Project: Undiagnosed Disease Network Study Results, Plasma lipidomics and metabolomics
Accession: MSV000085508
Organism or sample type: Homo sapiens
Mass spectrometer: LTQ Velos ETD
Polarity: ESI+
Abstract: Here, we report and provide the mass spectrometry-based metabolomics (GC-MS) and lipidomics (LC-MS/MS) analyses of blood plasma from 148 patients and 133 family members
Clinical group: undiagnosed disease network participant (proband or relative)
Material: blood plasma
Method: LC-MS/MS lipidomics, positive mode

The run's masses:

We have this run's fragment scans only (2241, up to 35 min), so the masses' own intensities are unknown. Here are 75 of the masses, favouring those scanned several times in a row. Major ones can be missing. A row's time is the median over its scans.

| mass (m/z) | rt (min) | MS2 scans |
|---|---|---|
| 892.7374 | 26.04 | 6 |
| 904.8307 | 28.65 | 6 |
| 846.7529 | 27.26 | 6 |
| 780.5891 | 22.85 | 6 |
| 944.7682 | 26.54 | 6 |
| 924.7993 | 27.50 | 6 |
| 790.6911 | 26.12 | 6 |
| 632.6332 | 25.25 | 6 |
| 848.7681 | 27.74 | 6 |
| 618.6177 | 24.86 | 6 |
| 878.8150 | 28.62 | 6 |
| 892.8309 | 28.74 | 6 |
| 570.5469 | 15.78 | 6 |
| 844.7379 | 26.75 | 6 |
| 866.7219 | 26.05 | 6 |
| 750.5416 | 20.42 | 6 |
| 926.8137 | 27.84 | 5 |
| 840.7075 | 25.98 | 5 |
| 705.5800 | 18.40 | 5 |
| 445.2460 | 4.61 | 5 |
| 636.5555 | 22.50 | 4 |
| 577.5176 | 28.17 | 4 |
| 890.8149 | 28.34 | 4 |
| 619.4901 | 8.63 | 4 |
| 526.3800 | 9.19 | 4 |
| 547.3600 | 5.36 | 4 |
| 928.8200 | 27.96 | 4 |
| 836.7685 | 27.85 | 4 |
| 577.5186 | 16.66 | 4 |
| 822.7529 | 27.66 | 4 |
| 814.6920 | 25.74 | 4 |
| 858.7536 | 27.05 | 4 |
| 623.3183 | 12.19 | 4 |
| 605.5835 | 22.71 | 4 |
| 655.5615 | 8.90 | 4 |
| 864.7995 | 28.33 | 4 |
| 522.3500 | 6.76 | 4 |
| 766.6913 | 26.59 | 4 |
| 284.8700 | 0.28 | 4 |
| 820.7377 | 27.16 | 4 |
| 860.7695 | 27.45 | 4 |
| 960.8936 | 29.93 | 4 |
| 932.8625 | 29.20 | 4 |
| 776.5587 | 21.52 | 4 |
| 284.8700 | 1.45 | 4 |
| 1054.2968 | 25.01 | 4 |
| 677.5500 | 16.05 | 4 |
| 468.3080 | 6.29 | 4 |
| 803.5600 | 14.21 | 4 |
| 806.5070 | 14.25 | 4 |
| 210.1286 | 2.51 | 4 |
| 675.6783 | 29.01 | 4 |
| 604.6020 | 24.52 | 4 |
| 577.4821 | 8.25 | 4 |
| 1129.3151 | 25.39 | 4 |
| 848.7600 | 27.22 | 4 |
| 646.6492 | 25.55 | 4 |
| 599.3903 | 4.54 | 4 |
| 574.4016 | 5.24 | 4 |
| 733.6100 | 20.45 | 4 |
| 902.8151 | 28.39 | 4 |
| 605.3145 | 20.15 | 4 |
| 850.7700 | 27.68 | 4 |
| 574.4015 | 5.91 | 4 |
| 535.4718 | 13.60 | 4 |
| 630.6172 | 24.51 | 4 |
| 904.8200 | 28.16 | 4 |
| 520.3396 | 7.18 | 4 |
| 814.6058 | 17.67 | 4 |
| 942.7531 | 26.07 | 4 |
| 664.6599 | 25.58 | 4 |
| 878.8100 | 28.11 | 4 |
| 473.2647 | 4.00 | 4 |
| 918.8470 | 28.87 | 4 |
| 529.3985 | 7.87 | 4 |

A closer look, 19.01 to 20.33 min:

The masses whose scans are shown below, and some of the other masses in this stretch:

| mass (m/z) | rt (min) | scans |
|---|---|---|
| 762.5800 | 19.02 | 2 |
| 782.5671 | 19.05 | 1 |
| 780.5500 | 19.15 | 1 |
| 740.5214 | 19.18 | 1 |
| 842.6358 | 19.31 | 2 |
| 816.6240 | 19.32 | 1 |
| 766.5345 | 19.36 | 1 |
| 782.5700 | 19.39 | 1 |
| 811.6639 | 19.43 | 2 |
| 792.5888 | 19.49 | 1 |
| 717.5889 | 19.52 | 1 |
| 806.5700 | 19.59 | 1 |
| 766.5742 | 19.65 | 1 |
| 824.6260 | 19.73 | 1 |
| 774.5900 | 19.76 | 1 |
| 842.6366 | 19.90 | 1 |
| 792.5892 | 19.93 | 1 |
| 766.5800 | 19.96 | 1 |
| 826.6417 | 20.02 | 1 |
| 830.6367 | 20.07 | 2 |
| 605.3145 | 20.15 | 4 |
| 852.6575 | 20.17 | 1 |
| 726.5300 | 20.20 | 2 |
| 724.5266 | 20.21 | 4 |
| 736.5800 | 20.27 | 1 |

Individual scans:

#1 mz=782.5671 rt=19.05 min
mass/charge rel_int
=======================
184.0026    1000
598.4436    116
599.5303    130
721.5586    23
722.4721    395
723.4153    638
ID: Probably PC 36:4, C44H80NO8P, as [M+H]+. A better scan would help confirm this.

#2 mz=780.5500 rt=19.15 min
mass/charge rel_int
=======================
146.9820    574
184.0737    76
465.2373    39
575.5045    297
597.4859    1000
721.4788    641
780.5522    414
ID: Ion C42H80NNaO8P+, likely [M+Na]+ of C42H80NO8P; structure open. Likely class: Glycerophospholipids.

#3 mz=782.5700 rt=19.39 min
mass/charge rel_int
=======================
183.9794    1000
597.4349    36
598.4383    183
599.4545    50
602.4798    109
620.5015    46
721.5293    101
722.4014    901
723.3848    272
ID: Tentative composition C44H81NO8P+. A better scan would help confirm this.

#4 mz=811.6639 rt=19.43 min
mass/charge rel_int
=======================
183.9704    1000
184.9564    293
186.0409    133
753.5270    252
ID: Tentative composition C47H92N2O6P+. A better scan would help confirm this. Some main peaks are unassigned, so the spectrum may be mixed.

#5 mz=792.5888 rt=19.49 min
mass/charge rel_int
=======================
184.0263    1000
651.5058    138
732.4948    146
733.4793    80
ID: Tentative composition C46H83NO7P+. Some main peaks are unassigned, so the spectrum may be mixed.

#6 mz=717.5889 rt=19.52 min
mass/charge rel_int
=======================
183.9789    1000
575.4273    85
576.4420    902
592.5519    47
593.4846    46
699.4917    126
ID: Tentative composition C40H82N2O6P+. A better scan would help confirm this.

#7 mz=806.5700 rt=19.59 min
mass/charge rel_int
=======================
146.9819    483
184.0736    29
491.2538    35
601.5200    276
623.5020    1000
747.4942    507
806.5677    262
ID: Probably PC 36:3, C44H82NO8P, as [M+Na]+.

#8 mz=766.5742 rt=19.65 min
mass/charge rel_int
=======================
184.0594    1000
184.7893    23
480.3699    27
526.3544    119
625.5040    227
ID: Tentative composition C44H81NO7P+.

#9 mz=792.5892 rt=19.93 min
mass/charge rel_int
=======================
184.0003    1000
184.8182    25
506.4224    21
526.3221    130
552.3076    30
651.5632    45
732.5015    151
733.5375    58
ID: Probably PC O-38:6, C46H82NO7P, as [M+H]+. A better scan would help confirm this.

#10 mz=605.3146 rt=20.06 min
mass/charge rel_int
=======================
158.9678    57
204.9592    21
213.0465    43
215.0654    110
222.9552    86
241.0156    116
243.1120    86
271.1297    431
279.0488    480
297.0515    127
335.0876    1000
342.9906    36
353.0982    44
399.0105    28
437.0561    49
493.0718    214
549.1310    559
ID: Ion formula C33H51O6P2+; adduct and structure open. A better scan would help confirm this. Some main peaks are unassigned, so the spectrum may be mixed.

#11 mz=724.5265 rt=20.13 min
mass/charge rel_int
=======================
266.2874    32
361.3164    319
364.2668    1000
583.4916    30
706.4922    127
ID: Tentative composition C41H75NO7P+. A better scan would help confirm this.

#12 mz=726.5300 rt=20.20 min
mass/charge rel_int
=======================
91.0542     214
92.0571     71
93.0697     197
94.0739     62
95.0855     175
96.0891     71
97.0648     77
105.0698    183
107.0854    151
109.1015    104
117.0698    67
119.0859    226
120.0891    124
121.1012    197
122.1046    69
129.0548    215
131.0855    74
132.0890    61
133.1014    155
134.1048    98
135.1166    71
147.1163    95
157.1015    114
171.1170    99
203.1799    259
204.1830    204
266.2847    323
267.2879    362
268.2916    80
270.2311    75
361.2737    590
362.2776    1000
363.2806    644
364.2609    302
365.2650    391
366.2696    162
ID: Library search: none. No confident formula. Fragments with one fitting formula: 129.0548 C6H9O3+, 121.1012 C9H13+, 119.0859 C9H11+, 93.0697 C7H9+, 91.0542 C7H7+. Possible markers: 91.0542 (benzyl or tropylium).

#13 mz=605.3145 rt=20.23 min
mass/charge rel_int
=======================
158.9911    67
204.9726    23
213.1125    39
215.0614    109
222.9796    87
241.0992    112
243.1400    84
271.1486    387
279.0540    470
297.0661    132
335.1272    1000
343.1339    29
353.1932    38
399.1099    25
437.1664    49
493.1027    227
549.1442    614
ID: Ion formula C33H51O6P2+; adduct and structure open. A better scan would help confirm this.

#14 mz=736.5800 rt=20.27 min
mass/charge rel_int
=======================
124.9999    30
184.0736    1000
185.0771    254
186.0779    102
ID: A weak lead: PC O-32:0;O, C40H82NO8P, [M+H]+.

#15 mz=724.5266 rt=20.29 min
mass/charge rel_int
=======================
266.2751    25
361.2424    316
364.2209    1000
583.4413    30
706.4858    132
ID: Tentative composition C41H75NO7P+. A better scan would help confirm this.

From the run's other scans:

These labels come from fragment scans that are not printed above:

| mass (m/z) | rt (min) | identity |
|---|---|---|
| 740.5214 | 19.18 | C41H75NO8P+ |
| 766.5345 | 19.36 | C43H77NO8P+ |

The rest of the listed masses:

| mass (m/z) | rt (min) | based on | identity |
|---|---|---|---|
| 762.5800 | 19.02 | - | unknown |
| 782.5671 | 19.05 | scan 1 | likely PC 36:4, C44H80NO8P [M+H]+ |
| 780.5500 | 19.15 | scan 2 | probably C42H80NO8P [M+Na]+ |
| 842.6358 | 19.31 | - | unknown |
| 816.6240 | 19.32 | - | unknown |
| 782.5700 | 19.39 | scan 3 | tentatively C44H81NO8P+ |
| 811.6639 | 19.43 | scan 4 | tentatively C47H92N2O6P+ (the spectrum may be mixed) |
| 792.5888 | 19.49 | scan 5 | tentatively C46H83NO7P+ (the spectrum may be mixed) |
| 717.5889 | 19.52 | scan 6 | tentatively C40H82N2O6P+ |
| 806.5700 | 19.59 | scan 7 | likely PC 36:3, C44H82NO8P [M+Na]+ |
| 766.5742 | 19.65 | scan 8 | tentatively C44H81NO7P+ |
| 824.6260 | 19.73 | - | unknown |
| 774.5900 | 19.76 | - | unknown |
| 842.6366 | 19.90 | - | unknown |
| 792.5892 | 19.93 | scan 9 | likely PC O-38:6, C46H82NO7P [M+H]+ |
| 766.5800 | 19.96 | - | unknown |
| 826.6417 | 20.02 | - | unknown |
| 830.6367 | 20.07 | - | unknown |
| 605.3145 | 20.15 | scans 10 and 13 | probably C33H51O6P2+ (the spectrum may be mixed) |
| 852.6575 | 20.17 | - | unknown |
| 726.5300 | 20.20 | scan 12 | unknown |
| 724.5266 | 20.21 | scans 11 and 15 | tentatively C41H75NO7P+ |
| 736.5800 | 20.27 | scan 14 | tentatively PC O-32:0;O, C40H82NO8P [M+H]+ |